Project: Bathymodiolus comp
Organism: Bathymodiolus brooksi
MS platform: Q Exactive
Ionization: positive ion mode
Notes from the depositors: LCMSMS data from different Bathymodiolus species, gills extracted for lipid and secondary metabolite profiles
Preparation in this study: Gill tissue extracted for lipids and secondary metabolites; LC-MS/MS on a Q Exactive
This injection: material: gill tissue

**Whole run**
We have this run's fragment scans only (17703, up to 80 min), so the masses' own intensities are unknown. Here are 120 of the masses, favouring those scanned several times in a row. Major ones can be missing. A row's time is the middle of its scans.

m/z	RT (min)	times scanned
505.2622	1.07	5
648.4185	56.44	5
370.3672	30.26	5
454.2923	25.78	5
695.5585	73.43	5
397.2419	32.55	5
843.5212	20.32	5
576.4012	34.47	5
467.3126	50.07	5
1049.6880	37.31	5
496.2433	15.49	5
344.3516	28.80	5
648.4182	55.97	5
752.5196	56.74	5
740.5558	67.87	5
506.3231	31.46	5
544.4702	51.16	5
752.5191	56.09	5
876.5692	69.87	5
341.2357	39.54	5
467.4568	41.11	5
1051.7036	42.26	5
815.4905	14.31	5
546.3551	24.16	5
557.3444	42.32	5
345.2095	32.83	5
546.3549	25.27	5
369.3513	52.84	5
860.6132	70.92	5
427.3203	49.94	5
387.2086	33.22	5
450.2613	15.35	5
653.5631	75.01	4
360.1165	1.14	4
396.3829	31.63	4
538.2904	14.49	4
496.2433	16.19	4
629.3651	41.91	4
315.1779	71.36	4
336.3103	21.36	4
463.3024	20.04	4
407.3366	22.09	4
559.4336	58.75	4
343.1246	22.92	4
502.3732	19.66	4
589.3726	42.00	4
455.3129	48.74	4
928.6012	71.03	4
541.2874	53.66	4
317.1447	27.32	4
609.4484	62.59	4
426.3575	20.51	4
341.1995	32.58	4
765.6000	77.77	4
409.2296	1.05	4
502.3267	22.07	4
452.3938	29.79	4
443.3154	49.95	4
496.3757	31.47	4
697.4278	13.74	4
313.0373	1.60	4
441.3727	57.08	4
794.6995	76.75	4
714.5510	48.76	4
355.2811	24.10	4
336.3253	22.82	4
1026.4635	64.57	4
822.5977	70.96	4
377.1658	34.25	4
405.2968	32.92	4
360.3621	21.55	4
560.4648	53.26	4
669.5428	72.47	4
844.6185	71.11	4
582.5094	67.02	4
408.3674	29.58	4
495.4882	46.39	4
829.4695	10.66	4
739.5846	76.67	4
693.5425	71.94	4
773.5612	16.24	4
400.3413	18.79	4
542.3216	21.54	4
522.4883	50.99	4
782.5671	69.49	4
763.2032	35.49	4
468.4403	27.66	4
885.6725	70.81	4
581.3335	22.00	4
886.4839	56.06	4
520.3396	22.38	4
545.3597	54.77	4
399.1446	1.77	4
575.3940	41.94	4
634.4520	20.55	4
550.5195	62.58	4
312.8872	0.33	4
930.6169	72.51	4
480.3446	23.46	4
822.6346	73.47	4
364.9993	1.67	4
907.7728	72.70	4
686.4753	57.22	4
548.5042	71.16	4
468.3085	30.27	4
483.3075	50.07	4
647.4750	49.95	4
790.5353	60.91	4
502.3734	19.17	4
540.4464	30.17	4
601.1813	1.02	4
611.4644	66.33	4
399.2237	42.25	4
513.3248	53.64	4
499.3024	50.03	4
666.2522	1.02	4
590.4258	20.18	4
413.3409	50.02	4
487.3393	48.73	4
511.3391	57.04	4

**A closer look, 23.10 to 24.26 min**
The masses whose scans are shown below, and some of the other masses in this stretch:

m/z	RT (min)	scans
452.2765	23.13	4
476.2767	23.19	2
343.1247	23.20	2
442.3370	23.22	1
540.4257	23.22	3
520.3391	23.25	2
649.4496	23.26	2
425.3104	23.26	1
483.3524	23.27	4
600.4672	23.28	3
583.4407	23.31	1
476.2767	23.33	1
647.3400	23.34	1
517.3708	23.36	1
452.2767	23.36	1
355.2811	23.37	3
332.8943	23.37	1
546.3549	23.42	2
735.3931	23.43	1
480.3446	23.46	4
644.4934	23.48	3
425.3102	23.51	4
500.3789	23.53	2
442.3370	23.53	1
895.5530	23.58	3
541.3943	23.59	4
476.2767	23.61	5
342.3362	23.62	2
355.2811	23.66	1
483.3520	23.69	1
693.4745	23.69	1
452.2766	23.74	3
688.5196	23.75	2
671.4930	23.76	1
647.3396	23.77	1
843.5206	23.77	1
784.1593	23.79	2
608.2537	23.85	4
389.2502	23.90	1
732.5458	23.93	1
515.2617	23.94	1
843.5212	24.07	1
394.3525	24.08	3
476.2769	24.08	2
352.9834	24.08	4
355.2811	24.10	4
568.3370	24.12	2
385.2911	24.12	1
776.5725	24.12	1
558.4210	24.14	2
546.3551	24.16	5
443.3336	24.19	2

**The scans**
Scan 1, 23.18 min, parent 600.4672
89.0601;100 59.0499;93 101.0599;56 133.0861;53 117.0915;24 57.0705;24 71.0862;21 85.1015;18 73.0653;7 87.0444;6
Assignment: [M+NH4]+ of C30H62O10: Polidocanol, CCCCCCCCCCCCOCCOCCOCCOCCOCCOCCOCCOCCOCCO, or an isomer much like it. (p = 0.99).
Chance of each structure for C30H62O10 [M+NH4]+: Polidocanol, CCCCCCCCCCCCOCCOCCOCCOCCOCCOCCOCCOCCOCCO 40%; CCCCCCCCCCOCC(C)OCC(C)OCCOCCOCCOCCOCCOCCOCCO 34%; none of these 26%
Peaks: 57.0705 = C4H9+; 59.0499 = C3H7O+; 71.0862 = C5H11+; 73.0653 = C4H9O+; 85.1015 = C6H13+; 87.0444 = C4H7O2+; 89.0601 = C4H9O2+; 101.0599 = C5H9O2+; 117.0915 = C6H13O2+; 133.0861 = C6H13O3+

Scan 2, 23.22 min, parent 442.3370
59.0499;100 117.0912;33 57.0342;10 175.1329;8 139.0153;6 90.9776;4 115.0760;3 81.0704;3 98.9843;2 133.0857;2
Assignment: [M+NH4]+ of C21H44O8: PPG (7), CC(O)COC(C)COC(C)COC(C)COC(C)COC(C)COC(C)CO, or an isomer much like it. (p = 0.93).
Chance of each structure for C21H44O8 [M+NH4]+: PPG (7), CC(O)COC(C)COC(C)COC(C)COC(C)COC(C)COC(C)CO 34%; CC(O)COCC(C)OCC(C)OCC(C)OCC(C)OCC(C)OCC(C)O 6%; none of these 60%
Peaks: 57.0342 = C3H5O+; 59.0499 = C3H7O+; 117.0912 = C6H13O2+; 175.1329 = C9H19O3+

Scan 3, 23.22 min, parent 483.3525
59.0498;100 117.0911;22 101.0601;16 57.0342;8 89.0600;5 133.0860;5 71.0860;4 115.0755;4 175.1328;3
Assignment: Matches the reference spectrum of PPG (8). Formula C24H50O9, ion [M+H]+, structure CC(O)COC(C)COC(C)COC(C)COC(C)COC(C)COC(C)COC(C)CO.
Peaks: 57.0342 = C3H5O+; 59.0498 = C3H7O+; 115.0755 = C6H11O2+; 117.0911 = C6H13O2+; 175.1328 = C9H19O3+

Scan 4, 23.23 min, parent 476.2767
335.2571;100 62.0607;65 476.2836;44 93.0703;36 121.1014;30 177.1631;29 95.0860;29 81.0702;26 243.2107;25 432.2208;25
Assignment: lysophosphatidylethanolamine; LPE 18:3; C23H42NO7P; [M+H]+.
Peaks: 62.0607 = C2H8NO+; 81.0702 = C6H9+; 93.0703 = C7H9+; 95.0860 = C7H11+; 121.1014 = C9H13+; 243.2107 = C18H27+; 476.2836 = C23H43NO7P+ precursor

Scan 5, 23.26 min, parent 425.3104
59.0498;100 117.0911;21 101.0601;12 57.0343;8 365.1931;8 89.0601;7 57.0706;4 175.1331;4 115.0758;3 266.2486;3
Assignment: Level 3: C21H44O8 | [M+H]+ | PPG (7) or isomer | CC(O)COC(C)COC(C)COC(C)COC(C)COC(C)COC(C)CO.
Peaks: 57.0343 = C3H5O+; 59.0498 = C3H7O+; 89.0601 = C4H9O2+; 115.0758 = C6H11O2+; 117.0911 = C6H13O2+; 175.1331 = C9H19O3+

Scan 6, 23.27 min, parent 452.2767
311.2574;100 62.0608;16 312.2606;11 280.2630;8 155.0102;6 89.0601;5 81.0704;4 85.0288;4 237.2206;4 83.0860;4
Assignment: lysophosphatidylethanolamine; LPE 16:1; C21H42NO7P; [M+H]+. The chain is known only by its carbons and double bonds.
Peaks: 62.0608 = C2H8NO+; 81.0704 = C6H9+; 85.0288 = C4H5O2+; 89.0601 = C4H9O2+; 155.0102 = C3H8O5P+

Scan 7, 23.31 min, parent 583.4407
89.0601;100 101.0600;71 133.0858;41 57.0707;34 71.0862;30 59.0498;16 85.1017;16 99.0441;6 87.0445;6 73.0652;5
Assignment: Elutes with scan 1, and together they fit one molecule, C30H62O10, as [M+NH4]+ there and [M+H]+ here. [M+H]+ of C30H62O10; probably Polidocanol, CCCCCCCCCCCCOCCOCCOCCOCCOCCOCCOCCOCCOCCO or a near isomer. (p = 0.83).
Peaks: 57.0707 = C4H9+; 59.0498 = C3H7O+; 71.0862 = C5H11+; 73.0652 = C4H9O+; 85.1017 = C6H13+; 87.0445 = C4H7O2+; 89.0601 = C4H9O2+; 99.0441 = C5H7O2+; 101.0600 = C5H9O2+; 133.0858 = C6H13O3+

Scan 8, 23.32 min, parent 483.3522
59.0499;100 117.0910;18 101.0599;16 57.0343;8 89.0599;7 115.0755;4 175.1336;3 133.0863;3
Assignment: [M+H]+ of PPG (8) (C24H50O9); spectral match. CC(O)COC(C)COC(C)COC(C)COC(C)COC(C)COC(C)COC(C)CO Regioisomers cannot be ruled out by MS2.
Peaks: 57.0343 = C3H5O+; 59.0499 = C3H7O+; 115.0755 = C6H11O2+; 117.0910 = C6H13O2+; 175.1336 = C9H19O3+

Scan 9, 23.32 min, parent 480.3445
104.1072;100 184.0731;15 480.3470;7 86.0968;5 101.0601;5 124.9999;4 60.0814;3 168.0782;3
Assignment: The ion is C24H51NO6P+. (p = 1.00). Class: Glycerophospholipids.
Peaks: 86.0968 = C5H12N+; 101.0601 = C5H9O2+; 104.1072 = C5H14NO+; 184.0731 = C5H15NO4P+; 480.3470 = C24H51NO6P+ precursor

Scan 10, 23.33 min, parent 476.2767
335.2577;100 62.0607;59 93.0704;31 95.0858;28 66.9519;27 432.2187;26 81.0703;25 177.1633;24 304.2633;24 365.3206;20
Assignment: LPE 18:3, C23H42NO7P, [M+H]+; lysophosphatidylethanolamine by its class-specific fragments. Double-bond position and branching are not determined.
Peaks: 62.0607 = C2H8NO+; 81.0703 = C6H9+; 93.0704 = C7H9+; 95.0858 = C7H11+; 177.1633 = C13H21+; 304.2633 = C20H34NO+; 335.2577 = C21H35O3+

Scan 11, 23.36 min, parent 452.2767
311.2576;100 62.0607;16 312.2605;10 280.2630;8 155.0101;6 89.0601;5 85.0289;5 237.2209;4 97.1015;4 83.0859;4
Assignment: lysophosphatidylethanolamine; LPE 16:1; C21H42NO7P; [M+H]+. Double-bond position and branching are not determined.
Peaks: 62.0607 = C2H8NO+; 85.0289 = C4H5O2+; 89.0601 = C4H9O2+; 97.1015 = C7H13+; 155.0101 = C3H8O5P+; 237.2209 = C16H29O+

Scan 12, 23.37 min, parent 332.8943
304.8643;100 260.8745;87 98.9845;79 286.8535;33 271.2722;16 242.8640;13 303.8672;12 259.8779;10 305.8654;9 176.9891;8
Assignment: Reads as inorganic or metal-containing ion. (p = 0.80)

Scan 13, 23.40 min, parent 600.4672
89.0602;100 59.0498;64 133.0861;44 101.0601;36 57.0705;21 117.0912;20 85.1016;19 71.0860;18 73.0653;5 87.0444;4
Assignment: C30H62O10, [M+NH4]+: Polidocanol or an isomer (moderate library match). CCCCCCCCCCCCOCCOCCOCCOCCOCCOCCOCCOCCOCCO Chain, branch and double-bond positions are not determined.
Peaks: 57.0705 = C4H9+; 71.0860 = C5H11+; 73.0653 = C4H9O+; 85.1016 = C6H13+; 89.0602 = C4H9O2+; 117.0912 = C6H13O2+; 133.0861 = C6H13O3+

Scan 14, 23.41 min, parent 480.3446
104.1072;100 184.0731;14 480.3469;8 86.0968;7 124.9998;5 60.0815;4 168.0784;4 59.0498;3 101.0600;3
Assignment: The ion is C24H51NO6P+. (p = 1.00).
Peaks: 86.0968 = C5H12N+; 104.1072 = C5H14NO+; 124.9998 = C2H6O4P+; 184.0731 = C5H15NO4P+; 480.3469 = C24H51NO6P+ precursor

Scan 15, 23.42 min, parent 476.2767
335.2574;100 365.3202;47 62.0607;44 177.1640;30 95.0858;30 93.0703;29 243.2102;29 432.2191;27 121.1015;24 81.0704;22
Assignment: Lipid: LPE 18:3 (C23H42NO7P, [M+H]+). Double-bond position and branching are not determined.
Peaks: 62.0607 = C2H8NO+; 81.0704 = C6H9+; 93.0703 = C7H9+; 95.0858 = C7H11+; 121.1015 = C9H13+; 177.1640 = C13H21+

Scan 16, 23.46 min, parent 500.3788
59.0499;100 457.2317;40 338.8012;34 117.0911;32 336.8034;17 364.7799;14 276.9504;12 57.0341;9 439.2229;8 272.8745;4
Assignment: [M+NH4]+ of C24H50O9: PPG (8), CC(O)COC(C)COC(C)COC(C)COC(C)COC(C)COC(C)COC(C)CO, or an isomer much like it. (p = 0.94).
Chance of each structure for C24H50O9 [M+NH4]+: PPG (8), CC(O)COC(C)COC(C)COC(C)COC(C)COC(C)COC(C)COC(C)CO 35%; CC(O)COC(C)COC(C)COC(C)COCC(C)OCC(C)OCC(C)OCC(C)O 10%; none of these 55%
Peaks: 57.0341 = C3H5O+; 59.0499 = C3H7O+; 117.0911 = C6H13O2+

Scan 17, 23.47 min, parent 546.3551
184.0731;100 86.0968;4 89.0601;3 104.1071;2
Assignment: Fragments are those of a lysophosphatidylcholine. Mass fits LPC 20:3, C28H52NO7P, as [M+H]+. The chain is known only by its carbons and double bonds.
Peaks: 184.0731 = C5H15NO4P+

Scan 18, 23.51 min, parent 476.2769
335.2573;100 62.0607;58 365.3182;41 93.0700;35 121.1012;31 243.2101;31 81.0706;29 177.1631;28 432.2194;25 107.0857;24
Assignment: Fragments are those of a lysophosphatidylethanolamine. Mass fits LPE 18:3, C23H42NO7P, as [M+H]+. The chain is known only by its carbons and double bonds.
Peaks: 62.0607 = C2H8NO+; 81.0706 = C6H9+; 93.0700 = C7H9+; 107.0857 = C8H11+; 121.1012 = C9H13+

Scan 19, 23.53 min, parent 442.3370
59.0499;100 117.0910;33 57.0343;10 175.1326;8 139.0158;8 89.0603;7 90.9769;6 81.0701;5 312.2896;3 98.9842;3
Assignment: [M+NH4]+ of C21H44O8: PPG (7), CC(O)COC(C)COC(C)COC(C)COC(C)COC(C)COC(C)CO, or an isomer much like it. (p = 0.92).
Chance of each structure for C21H44O8 [M+NH4]+: PPG (7), CC(O)COC(C)COC(C)COC(C)COC(C)COC(C)COC(C)CO 34%; CC(O)COCC(C)OCC(C)OCC(C)OCC(C)OCC(C)OCC(C)O 6%; none of these 60%
Peaks: 57.0343 = C3H5O+; 59.0499 = C3H7O+; 81.0701 = C6H9+; 89.0603 = C4H9O2+; 117.0910 = C6H13O2+; 175.1326 = C9H19O3+

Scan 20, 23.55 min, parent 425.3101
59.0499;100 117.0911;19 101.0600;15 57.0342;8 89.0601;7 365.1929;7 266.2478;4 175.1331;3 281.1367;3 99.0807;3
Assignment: Formula C21H44O8, ion [M+H]+. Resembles PPG (7) (CC(COC(C)COC(C)COC(C)COC(C)COC(C)CO)OCC(C)O) but not peak for peak; possibly an isomer.
Peaks: 57.0342 = C3H5O+; 59.0499 = C3H7O+; 89.0601 = C4H9O2+; 99.0807 = C6H11O+; 117.0911 = C6H13O2+; 175.1331 = C9H19O3+

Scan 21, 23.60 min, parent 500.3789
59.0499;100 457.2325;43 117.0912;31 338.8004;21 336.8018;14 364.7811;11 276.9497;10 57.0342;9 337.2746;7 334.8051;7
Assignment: [M+NH4]+ of C24H50O9: PPG (8), CC(O)COC(C)COC(C)COC(C)COC(C)COC(C)COC(C)COC(C)CO, or an isomer much like it. (p = 0.94).
Chance of each structure for C24H50O9 [M+NH4]+: PPG (8), CC(O)COC(C)COC(C)COC(C)COC(C)COC(C)COC(C)COC(C)CO 35%; CC(O)COC(C)COC(C)COC(C)COCC(C)OCC(C)OCC(C)OCC(C)O 10%; none of these 55%
Peaks: 57.0342 = C3H5O+; 59.0499 = C3H7O+; 117.0912 = C6H13O2+; 337.2746 = C21H37O3+

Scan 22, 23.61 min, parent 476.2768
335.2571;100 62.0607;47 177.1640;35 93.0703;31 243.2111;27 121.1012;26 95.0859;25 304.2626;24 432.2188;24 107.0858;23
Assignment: Lipid: LPE 18:3 (C23H42NO7P, [M+H]+).
Peaks: 62.0607 = C2H8NO+; 93.0703 = C7H9+; 95.0859 = C7H11+; 107.0858 = C8H11+; 121.1012 = C9H13+; 177.1640 = C13H21+; 243.2111 = C18H27+

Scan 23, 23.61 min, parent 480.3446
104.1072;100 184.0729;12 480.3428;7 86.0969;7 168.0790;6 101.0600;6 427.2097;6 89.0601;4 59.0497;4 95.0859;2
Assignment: Likely formula C24H50NO6P ([M+H]+, ion C24H51NO6P+). (p = 0.96).
Peaks: 59.0497 = C3H7O+; 86.0969 = C5H12N+; 101.0600 = C5H9O2+; 104.1072 = C5H14NO+; 168.0790 = C5H15NO3P+; 184.0729 = C5H15NO4P+; 480.3428 = C24H51NO6P+ precursor

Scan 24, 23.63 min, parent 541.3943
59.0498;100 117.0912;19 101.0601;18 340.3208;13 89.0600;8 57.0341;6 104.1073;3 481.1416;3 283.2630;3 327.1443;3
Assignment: Formula C27H56O10, ion [M+H]+. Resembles PPG (9) (CC(O)COC(C)COC(C)COC(C)COC(C)COC(C)COC(C)COC(C)COC(C)CO) but not peak for peak; possibly an isomer.
Peaks: 57.0341 = C3H5O+; 59.0498 = C3H7O+; 117.0912 = C6H13O2+

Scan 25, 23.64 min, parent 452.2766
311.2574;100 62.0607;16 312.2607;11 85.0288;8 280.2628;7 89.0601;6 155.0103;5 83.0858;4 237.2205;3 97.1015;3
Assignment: Fragments are those of a lysophosphatidylethanolamine. Mass fits LPE 16:1, C21H42NO7P, as [M+H]+. The chain is known only by its carbons and double bonds.
Peaks: 62.0607 = C2H8NO+; 83.0858 = C6H11+; 85.0288 = C4H5O2+; 89.0601 = C4H9O2+; 155.0103 = C3H8O5P+

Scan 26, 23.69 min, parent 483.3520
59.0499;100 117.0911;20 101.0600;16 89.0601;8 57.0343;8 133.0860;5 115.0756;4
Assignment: Neutral formula C24H50O9 ([M+H]+); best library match PPG (8), SMILES CC(O)COC(C)COC(C)COC(C)COC(C)COC(C)COC(C)COC(C)CO. A positional isomer or stereoisomer could give the same spectrum.
Peaks: 57.0343 = C3H5O+; 59.0499 = C3H7O+; 115.0756 = C6H11O2+; 117.0911 = C6H13O2+

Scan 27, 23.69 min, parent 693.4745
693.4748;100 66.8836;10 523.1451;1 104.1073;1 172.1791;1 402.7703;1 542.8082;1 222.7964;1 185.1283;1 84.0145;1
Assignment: The ion is C34H70NaO12+. Another ion of the same compound would help confirm this.

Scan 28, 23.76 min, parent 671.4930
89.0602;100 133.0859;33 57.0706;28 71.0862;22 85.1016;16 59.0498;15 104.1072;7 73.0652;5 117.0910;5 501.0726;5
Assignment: [M+H]+ of C34H70O12; a weak lead is CCCCCCCCCCCCOCCOCCOCCOCCOCCOCCOCCOCCOCCOCCOCCO or something close to it. (p = 0.52).
Peaks: 57.0706 = C4H9+; 59.0498 = C3H7O+; 71.0862 = C5H11+; 73.0652 = C4H9O+; 85.1016 = C6H13+; 89.0602 = C4H9O2+; 117.0910 = C6H13O2+; 133.0859 = C6H13O3+

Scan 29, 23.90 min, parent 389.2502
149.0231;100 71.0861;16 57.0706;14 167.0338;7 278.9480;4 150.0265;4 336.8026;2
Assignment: Fragments with one fitting formula: 71.0861 C5H11+. Tentative formulas, best first: C18H38NaO7+ 0.19. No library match.

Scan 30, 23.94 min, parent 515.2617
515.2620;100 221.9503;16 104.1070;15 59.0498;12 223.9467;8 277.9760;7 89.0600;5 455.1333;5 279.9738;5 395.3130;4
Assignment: Fragments with one fitting formula: 104.1070 C5H14NO+, 89.0600 C4H9O2+, 59.0498 C3H7O+. Possible markers: 104.1070 (choline), 89.0600 (polyethylene glycol unit). No formula scored well. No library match.

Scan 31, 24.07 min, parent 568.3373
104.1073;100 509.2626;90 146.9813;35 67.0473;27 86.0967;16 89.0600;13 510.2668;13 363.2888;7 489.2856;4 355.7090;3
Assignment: Likely the lipid LPC 20:3 (C28H52NO7P, [M+Na]+). A better scan would help confirm this. (p = 0.88).
Peaks: 86.0967 = C5H12N+; 104.1073 = C5H14NO+; 146.9813 = C2H5NaO4P+; 363.2888 = C21H40NaO3+

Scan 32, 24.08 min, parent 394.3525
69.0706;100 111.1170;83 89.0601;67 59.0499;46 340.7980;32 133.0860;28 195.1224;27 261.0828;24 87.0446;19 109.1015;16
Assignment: Likely formula C21H44O5 ([M+NH4]+, ion C21H48NO5+). (p = 0.80).
Peaks: 59.0499 = C3H7O+; 69.0706 = C5H9+; 87.0446 = C4H7O2+; 109.1015 = C8H13+; 111.1170 = C8H15+; 195.1224 = C8H19O5+

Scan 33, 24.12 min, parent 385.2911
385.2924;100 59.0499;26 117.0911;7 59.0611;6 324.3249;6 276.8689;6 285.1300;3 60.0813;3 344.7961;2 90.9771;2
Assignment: Fragments with one fitting formula: 117.0911 C6H13O2+, 60.0813 C3H10N+. No formula scored well. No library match.

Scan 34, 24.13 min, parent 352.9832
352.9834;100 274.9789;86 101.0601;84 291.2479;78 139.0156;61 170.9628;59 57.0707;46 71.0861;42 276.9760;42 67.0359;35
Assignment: Fragments with one fitting formula: 101.0601 C5H9O2+, 71.0861 C5H11+. No formula scored well. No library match.

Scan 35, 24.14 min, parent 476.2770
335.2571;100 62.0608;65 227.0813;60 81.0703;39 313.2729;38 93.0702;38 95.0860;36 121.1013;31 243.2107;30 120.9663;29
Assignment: Fragments with one fitting formula: 121.1013 C9H13+, 95.0860 C7H11+, 93.0702 C7H9+, 81.0703 C6H9+. No formula scored well. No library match.

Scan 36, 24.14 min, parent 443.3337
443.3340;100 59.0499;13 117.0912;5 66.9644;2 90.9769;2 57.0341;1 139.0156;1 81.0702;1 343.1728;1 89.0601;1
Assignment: Ion formula probably C23H48NaO6+. (p = 0.52).
Chance of each structure for C23H48O6 [M+Na]+: CCCCCCCCOC(C)COC(C)COC(C)COC(C)COC(C)CO 9%; CCCCCCCCOCC(C)OCC(C)OCC(C)OCC(C)OCC(C)O (in silico) 7%; CCCCOCC(C)OCC(C)OCC(C)OCC(C)OCC(C)OCCCC 4%; none of these 80%
Peaks: 57.0341 = C3H5O+; 59.0499 = C3H7O+; 81.0702 = C6H9+; 117.0912 = C6H13O2+; 443.3340 = C23H48NaO6+ precursor

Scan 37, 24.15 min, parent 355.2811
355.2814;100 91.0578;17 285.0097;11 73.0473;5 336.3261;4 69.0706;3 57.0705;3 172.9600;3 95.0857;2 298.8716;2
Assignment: Fragments with one fitting formula: 95.0857 C7H11+, 69.0706 C5H9+, 57.0705 C4H9+. No formula scored well. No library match.

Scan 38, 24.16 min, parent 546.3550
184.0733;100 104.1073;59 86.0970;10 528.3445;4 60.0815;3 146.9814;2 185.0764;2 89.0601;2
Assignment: Likely the lipid LPC 20:3 (C28H52NO7P, [M+H]+). (p = 0.72).
Peaks: 86.0970 = C5H12N+; 104.1073 = C5H14NO+; 184.0733 = C5H15NO4P+; 528.3445 = C28H51NO6P+

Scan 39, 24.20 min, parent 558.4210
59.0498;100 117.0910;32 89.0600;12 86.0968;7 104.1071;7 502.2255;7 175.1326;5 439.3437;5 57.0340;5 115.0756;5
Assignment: Tentatively PPG (9), CC(O)COC(C)COC(C)COC(C)COC(C)COC(C)COC(C)COC(C)COC(C)CO (C27H56O10, [M+NH4]+). (p = 0.57).
Chance of each structure for C27H56O10 [M+NH4]+: PPG (9), CC(O)COC(C)COC(C)COC(C)COC(C)COC(C)COC(C)COC(C)COC(C)CO 57%; none of these 43%
Peaks: 57.0340 = C3H5O+; 59.0498 = C3H7O+; 89.0600 = C4H9O2+; 115.0756 = C6H11O2+; 117.0910 = C6H13O2+; 175.1326 = C9H19O3+; 439.3437 = C26H47O5+

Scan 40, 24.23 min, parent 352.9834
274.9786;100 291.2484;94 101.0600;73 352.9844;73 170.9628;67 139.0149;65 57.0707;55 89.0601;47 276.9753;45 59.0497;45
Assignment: Fragments with one fitting formula: 101.0600 C5H9O2+, 89.0601 C4H9O2+, 59.0497 C3H7O+. Possible markers: 89.0601 (polyethylene glycol unit). No formula scored well. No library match.

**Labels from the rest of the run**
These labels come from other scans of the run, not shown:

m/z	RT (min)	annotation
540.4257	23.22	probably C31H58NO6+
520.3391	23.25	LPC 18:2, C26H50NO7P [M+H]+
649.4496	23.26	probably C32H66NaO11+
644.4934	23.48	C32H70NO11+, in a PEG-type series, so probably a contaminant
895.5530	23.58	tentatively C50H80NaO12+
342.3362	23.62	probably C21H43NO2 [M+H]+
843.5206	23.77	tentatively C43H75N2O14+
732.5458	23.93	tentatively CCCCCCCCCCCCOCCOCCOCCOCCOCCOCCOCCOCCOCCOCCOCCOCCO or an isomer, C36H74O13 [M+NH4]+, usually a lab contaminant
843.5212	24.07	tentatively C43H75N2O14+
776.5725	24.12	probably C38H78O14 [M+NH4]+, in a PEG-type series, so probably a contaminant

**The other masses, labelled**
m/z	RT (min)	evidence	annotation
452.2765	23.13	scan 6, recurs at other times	LPE 16:1, C21H42NO7P [M+H]+ (perhaps background, or a peak's tail)
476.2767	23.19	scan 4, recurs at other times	LPE 18:3, C23H42NO7P [M+H]+ (perhaps background, or a peak's tail)
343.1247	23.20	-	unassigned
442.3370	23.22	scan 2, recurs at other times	PPG (7) or an isomer, C21H44O8 [M+NH4]+, usually a lab contaminant (perhaps background, or a peak's tail)
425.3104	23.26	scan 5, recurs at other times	tentatively PPG (7) or an isomer, C21H44O8 [M+H]+, usually a lab contaminant (perhaps background, or a peak's tail)
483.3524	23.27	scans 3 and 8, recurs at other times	putatively PPG (8), C24H50O9 [M+H]+, usually a lab contaminant (perhaps background, or a peak's tail)
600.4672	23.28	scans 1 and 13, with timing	probably [M+NH4]+ of the molecule that gives 583.4407 (likely Polidocanol or an isomer), usually a lab contaminant
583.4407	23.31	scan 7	likely Polidocanol or an isomer, C30H62O10 [M+H]+, usually a lab contaminant
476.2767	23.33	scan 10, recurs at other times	LPE 18:3, C23H42NO7P [M+H]+ (perhaps background, or a peak's tail)
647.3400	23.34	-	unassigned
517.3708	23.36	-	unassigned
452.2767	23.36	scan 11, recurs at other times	LPE 16:1, C21H42NO7P [M+H]+ (perhaps background, or a peak's tail)
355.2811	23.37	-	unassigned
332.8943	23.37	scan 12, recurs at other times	probably an inorganic or metal-containing ion (perhaps background, or a peak's tail)
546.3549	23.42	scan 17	LPC 20:3, C28H52NO7P [M+H]+
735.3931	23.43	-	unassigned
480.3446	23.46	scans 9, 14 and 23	probably C24H50NO6P [M+H]+
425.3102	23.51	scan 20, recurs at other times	tentatively PPG (7) or an isomer, C21H44O8 [M+H]+, usually a lab contaminant (perhaps background, or a peak's tail)
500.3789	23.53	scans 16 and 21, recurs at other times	PPG (8) or an isomer, C24H50O9 [M+NH4]+, usually a lab contaminant (perhaps background, or a peak's tail)
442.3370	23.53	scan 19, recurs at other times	PPG (7) or an isomer, C21H44O8 [M+NH4]+, usually a lab contaminant (perhaps background, or a peak's tail)
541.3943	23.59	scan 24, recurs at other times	tentatively PPG (9) or an isomer, C27H56O10 [M+H]+, usually a lab contaminant (perhaps background, or a peak's tail)
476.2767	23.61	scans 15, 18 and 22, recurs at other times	LPE 18:3, C23H42NO7P [M+H]+ (perhaps background, or a peak's tail)
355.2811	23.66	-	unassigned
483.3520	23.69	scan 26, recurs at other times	putatively PPG (8), C24H50O9 [M+H]+, usually a lab contaminant (perhaps background, or a peak's tail)
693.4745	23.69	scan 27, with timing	probably [M+Na]+ of the molecule that gives 671.4930 (C34H70O12), usually a lab contaminant
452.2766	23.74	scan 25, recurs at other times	LPE 16:1, C21H42NO7P [M+H]+ (perhaps background, or a peak's tail)
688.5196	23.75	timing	probably [M+NH4]+ of the molecule that gives 671.4930 (C34H70O12), usually a lab contaminant
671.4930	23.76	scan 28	tentatively CCCCCCCCCCCCOCCOCCOCCOCCOCCOCCOCCOCCOCCOCCOCCO or an isomer, C34H70O12 [M+H]+, usually a lab contaminant
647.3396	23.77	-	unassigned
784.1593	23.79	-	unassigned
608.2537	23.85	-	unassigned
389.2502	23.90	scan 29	unassigned
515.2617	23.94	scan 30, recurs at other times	unassigned (perhaps background, or a peak's tail)
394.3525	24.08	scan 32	probably C21H44O5 [M+NH4]+
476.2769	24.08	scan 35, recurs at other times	unassigned (perhaps background, or a peak's tail)
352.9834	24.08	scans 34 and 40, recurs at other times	unassigned (perhaps background, or a peak's tail)
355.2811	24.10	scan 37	unassigned
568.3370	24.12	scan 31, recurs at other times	likely LPC 20:3, C28H52NO7P [M+Na]+ (perhaps background, or a peak's tail)
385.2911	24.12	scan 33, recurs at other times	unassigned (perhaps background, or a peak's tail)
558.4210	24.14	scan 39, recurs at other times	tentatively PPG (9), C27H56O10 [M+NH4]+, usually a lab contaminant (perhaps background, or a peak's tail)
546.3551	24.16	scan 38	likely LPC 20:3, C28H52NO7P [M+H]+
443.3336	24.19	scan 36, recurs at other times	tentatively C23H48NaO6+ (perhaps background, or a peak's tail)

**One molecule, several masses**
- At 23.31 min, 2 masses probably come from one molecule, likely Polidocanol or an isomer (C30H62O10), usually a lab contaminant: 583.4407 [M+H]+ and 600.4672 [M+NH4]+.
- At 23.76 min, 3 masses probably come from one molecule, tentatively CCCCCCCCCCCCOCCOCCOCCOCCOCCOCCOCCOCCOCCOCCOCCO or an isomer (C34H70O12), usually a lab contaminant: 671.4930 [M+H]+, 693.4745 [M+Na]+ and 688.5196 [M+NH4]+.